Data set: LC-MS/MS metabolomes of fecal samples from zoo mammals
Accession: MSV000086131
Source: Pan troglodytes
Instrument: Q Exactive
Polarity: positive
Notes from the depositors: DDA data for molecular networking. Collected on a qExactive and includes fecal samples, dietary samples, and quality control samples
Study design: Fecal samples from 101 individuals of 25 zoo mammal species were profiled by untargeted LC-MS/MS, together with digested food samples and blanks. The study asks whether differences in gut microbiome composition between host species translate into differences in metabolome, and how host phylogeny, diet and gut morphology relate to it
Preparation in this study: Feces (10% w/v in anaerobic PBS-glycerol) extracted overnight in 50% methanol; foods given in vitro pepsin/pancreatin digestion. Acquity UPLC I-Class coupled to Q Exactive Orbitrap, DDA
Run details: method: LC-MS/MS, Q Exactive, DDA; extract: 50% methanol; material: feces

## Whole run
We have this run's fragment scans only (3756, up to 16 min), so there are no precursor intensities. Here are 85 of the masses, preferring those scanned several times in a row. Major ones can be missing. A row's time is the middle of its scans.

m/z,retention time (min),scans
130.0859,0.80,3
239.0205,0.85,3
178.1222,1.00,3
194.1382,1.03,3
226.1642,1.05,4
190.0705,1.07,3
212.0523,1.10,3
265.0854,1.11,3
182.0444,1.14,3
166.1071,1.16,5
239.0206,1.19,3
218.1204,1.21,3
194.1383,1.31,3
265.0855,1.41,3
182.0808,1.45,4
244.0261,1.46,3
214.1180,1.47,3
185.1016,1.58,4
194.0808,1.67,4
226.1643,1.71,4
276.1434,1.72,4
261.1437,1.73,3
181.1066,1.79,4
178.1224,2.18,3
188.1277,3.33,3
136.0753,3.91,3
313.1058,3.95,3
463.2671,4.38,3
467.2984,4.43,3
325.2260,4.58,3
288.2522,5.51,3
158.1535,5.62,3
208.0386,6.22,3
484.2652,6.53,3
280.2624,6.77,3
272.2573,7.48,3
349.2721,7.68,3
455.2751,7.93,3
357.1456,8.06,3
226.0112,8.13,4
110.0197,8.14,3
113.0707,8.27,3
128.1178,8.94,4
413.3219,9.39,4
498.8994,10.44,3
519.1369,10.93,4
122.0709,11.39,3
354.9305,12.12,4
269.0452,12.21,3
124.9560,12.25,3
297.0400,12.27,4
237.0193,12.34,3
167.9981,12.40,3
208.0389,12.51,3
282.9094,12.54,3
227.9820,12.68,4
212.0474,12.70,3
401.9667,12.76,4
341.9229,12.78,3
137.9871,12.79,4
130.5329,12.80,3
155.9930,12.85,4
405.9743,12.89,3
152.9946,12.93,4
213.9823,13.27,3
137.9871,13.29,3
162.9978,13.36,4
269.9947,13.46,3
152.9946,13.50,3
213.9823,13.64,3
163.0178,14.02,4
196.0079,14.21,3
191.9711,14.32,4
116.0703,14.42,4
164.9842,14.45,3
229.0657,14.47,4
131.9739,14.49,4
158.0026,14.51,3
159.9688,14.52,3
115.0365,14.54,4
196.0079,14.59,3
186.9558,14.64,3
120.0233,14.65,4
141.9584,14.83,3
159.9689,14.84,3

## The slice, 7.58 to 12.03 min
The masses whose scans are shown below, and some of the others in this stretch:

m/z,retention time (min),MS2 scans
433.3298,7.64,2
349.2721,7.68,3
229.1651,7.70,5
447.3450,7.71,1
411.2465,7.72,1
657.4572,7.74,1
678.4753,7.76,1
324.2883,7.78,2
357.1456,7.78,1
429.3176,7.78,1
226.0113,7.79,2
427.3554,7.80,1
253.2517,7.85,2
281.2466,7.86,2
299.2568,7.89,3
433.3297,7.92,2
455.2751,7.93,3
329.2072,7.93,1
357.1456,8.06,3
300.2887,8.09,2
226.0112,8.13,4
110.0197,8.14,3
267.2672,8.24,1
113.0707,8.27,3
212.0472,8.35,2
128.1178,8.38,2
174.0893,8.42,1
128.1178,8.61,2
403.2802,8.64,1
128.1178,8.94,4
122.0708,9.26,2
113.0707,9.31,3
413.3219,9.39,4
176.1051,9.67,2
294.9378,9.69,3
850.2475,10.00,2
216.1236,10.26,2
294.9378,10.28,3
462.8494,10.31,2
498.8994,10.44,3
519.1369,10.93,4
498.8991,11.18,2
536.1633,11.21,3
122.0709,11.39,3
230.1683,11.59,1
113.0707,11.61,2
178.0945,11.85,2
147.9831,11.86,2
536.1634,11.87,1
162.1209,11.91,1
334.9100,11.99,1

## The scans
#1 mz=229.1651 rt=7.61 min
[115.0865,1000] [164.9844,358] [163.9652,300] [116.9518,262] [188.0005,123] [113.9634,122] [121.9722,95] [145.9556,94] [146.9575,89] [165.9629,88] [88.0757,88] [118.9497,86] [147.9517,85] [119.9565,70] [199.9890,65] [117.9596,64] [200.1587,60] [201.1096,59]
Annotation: Assigned product ions: 115.0865 C5H11N2O+, 88.0757 C4H10NO+. Ion formula C10H21N4O2+; adduct and structure open.

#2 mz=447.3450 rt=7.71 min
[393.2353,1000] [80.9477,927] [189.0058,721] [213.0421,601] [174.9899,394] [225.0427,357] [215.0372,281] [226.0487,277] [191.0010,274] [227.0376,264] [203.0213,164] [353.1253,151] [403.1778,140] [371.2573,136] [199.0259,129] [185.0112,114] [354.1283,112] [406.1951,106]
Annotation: Ion formula C28H47O4+; adduct and structure open. A better scan would help confirm this. Much of the strong signal is not assigned to this ion.

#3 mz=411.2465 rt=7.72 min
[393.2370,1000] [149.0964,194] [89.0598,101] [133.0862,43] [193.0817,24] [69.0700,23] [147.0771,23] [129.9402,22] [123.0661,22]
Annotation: Losses from the precursor: H2O to 393.2370. By mass alone: 149.0964 C10H13O+, 89.0598 C4H9O2+.

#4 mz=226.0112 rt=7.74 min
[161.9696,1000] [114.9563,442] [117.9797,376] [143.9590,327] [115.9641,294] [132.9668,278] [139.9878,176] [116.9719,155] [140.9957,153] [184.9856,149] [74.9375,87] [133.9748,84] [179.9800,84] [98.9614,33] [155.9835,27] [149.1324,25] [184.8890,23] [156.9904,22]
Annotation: Reads as inorganic or metal-containing ion.

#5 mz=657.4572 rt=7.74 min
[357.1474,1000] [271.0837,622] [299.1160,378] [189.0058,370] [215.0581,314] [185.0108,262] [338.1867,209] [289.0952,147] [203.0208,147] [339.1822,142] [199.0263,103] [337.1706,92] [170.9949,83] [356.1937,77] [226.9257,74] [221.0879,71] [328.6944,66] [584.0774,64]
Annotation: Candidate ion formulas, none certain: C35H66N2O7P+, score 0.49.

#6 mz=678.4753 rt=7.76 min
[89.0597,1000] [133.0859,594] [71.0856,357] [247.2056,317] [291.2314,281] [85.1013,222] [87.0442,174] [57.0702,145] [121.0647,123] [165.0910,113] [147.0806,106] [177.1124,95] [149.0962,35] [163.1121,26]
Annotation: Assigned ions: 247.2056 C17H27O+, 133.0859 C6H13O3+, 89.0597 C4H9O2+, 71.0856 C5H11+. Ion C35H68NO11+, likely [M+NH4]+ of C35H64O11; structure open.
Candidates for C35H64O11 [M+NH4]+, with the chance of each:
- CCCCCCCCCc1ccc(OCCOCCOCCOCCOCCOCCOCCOCCOCCOCCO)cc1, p=29%
- CCCCCCC(C)(C)c1ccc(OCCOCCOCCOCCOCCOCCOCCOCCOCCOCCO)cc1, p=14%
- CC(C)C(C)CC(C)(C)c1ccc(OCCOCCOCCOCCOCCOCCOCCOCCOCCOCCO)cc1, p=6%
- CC(C)CCCCCCc1ccc(OCCOCCOCCOCCOCCOCCOCCOCCOCCOCCO)cc1, p=3%
- none of these, p=48%

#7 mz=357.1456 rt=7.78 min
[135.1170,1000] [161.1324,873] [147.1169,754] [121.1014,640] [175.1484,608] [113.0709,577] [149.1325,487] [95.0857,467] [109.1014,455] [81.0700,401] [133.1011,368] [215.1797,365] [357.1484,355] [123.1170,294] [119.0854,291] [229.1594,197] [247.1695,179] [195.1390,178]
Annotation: By mass alone: 161.1324 C12H17+, 147.1169 C11H15+, 135.1170 C10H15+, 121.1014 C9H13+, 113.0709 C5H9N2O+.

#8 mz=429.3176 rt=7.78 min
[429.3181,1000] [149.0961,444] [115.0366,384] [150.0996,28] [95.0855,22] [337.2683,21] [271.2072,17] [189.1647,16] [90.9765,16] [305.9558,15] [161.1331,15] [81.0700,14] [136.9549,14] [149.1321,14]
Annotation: Peaks explained: 149.0961 C10H13O+, 115.0366 C3H8NaO3+, 95.0855 C7H11+. Ion C22H46NaO6+, likely [M+Na]+ of C22H46O6; structure open.

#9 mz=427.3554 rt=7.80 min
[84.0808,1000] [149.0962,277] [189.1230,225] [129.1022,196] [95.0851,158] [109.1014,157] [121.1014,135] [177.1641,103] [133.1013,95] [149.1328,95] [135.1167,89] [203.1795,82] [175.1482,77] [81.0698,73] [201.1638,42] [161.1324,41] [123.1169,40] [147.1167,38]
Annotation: By mass alone: 149.0962 C10H13O+, 129.1022 C6H13N2O+, 109.1014 C8H13+, 95.0851 C7H11+, 84.0808 C5H10N+. Commonly read as 84.0808 (lysine or pipecolate immonium), though other structures fit.

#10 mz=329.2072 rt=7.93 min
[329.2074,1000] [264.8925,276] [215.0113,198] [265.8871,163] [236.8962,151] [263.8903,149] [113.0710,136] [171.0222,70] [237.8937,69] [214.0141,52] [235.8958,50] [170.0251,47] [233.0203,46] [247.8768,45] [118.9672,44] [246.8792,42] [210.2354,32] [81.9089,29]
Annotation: Ion formula C19H30NaO3+; adduct and structure open. Another ion of the same compound would help confirm this. Much of the strong signal is not assigned to this ion.

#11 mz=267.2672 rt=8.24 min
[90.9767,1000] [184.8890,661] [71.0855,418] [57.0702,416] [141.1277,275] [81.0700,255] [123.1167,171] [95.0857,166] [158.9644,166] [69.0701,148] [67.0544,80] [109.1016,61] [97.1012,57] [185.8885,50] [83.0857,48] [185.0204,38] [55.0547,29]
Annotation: Fragment formulas: 141.1277 C9H17O+, 71.0855 C5H11+, 57.0702 C4H9+. Ion formula C18H35O+; adduct and structure open.
Candidates for C18H34O [M+H]+, with the chance of each:
- CCCCCCCCC=CCCC(=O)CCCCC (in silico), p=11%
- 2-pentyl-3-[(Z)-undec-2-enyl]oxirane, CCCCCCCCC=CCC1OC1CCCCC, p=3%
- none of these, p=86%

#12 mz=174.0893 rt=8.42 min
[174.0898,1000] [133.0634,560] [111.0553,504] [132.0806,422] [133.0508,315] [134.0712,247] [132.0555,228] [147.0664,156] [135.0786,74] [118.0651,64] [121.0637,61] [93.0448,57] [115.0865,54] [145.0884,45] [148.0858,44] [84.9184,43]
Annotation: Losses from the precursor: C2H2O to 132.0806. By mass alone: 147.0664 C7H7N4+, 134.0712 C7H8N3+, 133.0508 C6H5N4+, 132.0806 C9H10N+, 132.0555 C7H6N3+.

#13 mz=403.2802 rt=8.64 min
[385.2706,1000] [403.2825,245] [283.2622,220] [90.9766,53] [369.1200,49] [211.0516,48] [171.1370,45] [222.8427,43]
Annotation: Candidate ion formulas, none certain: C23H40NaO4+, score 0.39. Losses from the precursor: H2O to 385.2706.

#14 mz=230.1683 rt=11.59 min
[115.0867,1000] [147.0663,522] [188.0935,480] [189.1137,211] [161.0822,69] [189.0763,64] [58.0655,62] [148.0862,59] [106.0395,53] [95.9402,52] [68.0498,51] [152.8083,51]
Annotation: Ion formula probably C10H21N4O2+. What was isolated is the M+1 isotope of that ion.

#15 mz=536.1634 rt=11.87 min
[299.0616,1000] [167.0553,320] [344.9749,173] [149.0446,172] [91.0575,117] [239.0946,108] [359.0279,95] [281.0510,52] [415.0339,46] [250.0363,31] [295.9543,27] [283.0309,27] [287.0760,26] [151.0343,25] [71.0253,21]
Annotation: Reads as siloxane background ion.

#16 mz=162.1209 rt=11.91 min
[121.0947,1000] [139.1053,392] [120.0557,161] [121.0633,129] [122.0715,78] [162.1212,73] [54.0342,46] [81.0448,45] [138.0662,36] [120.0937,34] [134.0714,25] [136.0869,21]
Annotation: Unassigned.

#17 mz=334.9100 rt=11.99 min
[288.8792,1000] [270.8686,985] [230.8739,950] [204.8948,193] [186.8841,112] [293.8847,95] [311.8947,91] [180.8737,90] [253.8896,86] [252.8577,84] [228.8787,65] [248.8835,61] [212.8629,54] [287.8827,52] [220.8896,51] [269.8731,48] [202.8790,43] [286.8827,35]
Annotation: Reads as inorganic or metal-containing ion.

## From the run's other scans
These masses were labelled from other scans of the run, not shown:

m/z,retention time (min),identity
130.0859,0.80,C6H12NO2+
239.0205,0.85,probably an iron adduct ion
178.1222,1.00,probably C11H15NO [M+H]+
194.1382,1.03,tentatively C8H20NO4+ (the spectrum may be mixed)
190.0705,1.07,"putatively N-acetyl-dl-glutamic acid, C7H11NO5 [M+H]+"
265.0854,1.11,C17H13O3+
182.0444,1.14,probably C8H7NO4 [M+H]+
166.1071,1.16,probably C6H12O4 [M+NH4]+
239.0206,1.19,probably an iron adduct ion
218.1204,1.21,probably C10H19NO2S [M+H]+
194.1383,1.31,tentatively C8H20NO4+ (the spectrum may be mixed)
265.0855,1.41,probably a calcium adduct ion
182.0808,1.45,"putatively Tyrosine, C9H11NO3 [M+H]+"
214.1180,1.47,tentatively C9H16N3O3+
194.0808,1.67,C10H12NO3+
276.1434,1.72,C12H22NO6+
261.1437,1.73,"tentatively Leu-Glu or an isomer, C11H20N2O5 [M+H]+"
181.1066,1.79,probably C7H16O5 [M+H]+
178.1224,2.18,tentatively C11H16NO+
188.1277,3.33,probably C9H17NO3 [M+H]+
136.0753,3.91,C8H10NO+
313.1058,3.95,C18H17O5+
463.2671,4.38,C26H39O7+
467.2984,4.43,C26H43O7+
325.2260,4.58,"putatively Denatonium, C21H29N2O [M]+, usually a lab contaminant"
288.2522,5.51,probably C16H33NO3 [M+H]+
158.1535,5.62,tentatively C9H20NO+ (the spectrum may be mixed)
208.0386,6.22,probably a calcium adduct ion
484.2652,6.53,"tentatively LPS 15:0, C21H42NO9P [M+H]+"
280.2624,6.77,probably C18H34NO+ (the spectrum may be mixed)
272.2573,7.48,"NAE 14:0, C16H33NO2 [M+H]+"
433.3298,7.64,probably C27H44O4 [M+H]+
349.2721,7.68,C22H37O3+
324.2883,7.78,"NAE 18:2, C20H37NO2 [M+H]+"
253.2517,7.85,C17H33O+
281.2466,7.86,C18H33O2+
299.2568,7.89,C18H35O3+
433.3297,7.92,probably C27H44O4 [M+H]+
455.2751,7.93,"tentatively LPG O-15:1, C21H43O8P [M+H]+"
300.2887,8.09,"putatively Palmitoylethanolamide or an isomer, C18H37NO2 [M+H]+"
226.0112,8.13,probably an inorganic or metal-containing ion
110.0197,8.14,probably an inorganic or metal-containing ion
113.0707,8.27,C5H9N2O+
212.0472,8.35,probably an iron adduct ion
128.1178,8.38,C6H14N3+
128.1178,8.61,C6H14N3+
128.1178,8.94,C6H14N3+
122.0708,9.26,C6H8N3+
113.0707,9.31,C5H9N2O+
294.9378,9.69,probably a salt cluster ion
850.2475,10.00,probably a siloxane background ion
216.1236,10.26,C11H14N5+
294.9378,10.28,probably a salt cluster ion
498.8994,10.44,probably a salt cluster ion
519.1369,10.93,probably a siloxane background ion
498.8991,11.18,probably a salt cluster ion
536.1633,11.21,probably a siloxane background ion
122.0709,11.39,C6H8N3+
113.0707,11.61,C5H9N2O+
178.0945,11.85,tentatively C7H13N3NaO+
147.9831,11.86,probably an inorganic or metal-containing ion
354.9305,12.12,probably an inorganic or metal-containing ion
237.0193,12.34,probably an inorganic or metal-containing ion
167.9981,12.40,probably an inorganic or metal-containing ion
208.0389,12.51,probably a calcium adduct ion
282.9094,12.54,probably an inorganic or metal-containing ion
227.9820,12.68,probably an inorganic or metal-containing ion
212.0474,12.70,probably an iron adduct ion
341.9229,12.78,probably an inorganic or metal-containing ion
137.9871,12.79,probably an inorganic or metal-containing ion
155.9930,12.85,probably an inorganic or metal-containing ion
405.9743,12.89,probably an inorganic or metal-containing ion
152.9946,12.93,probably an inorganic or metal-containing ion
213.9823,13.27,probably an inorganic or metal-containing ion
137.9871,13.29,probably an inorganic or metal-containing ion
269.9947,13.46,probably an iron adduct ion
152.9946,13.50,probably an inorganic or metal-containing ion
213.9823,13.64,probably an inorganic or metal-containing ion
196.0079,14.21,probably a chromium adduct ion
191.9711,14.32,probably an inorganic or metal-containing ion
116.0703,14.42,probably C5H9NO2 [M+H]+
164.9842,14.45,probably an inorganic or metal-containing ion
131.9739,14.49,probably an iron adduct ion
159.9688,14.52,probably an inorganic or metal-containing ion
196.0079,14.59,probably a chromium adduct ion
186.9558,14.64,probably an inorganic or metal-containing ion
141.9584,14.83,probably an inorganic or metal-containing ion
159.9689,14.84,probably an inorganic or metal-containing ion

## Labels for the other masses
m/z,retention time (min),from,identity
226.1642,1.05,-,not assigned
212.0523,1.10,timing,probably [M+Na]+ of the molecule that gives 190.0705 (putatively N-acetyl-dl-glutamic acid)
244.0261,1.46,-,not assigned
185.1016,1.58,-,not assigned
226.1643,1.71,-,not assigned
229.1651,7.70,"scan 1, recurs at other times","probably C10H21N4O2+ (perhaps background, or a peak's tail)"
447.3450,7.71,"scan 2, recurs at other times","probably C28H47O4+ (the spectrum may be mixed) (perhaps background, or a peak's tail)"
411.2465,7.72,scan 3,not assigned
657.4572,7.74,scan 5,not assigned
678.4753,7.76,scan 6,probably C35H64O11 [M+NH4]+
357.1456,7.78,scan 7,not assigned
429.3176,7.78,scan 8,probably C22H46O6 [M+Na]+
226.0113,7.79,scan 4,probably an inorganic or metal-containing ion
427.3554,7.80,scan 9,not assigned
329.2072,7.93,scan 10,probably C19H30NaO3+ (the spectrum may be mixed)
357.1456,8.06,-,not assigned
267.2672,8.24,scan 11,C18H35O+
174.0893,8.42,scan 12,not assigned
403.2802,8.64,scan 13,not assigned
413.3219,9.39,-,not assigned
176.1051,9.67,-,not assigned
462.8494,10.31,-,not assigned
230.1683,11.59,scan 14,perhaps an isotope peak of C10H21N4O2+
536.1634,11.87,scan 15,probably a siloxane background ion
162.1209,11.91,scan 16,not assigned
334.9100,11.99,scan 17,probably an inorganic or metal-containing ion
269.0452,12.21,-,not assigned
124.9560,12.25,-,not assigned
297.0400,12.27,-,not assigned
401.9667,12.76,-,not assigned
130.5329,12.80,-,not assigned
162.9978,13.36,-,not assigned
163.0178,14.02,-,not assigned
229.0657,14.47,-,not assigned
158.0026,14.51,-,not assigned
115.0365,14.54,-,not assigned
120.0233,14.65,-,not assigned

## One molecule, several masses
- At 1.07 min, 2 masses probably come from one molecule, putatively N-acetyl-dl-glutamic acid (C7H11NO5): 190.0705 [M+H]+ and 212.0523 [M+Na]+.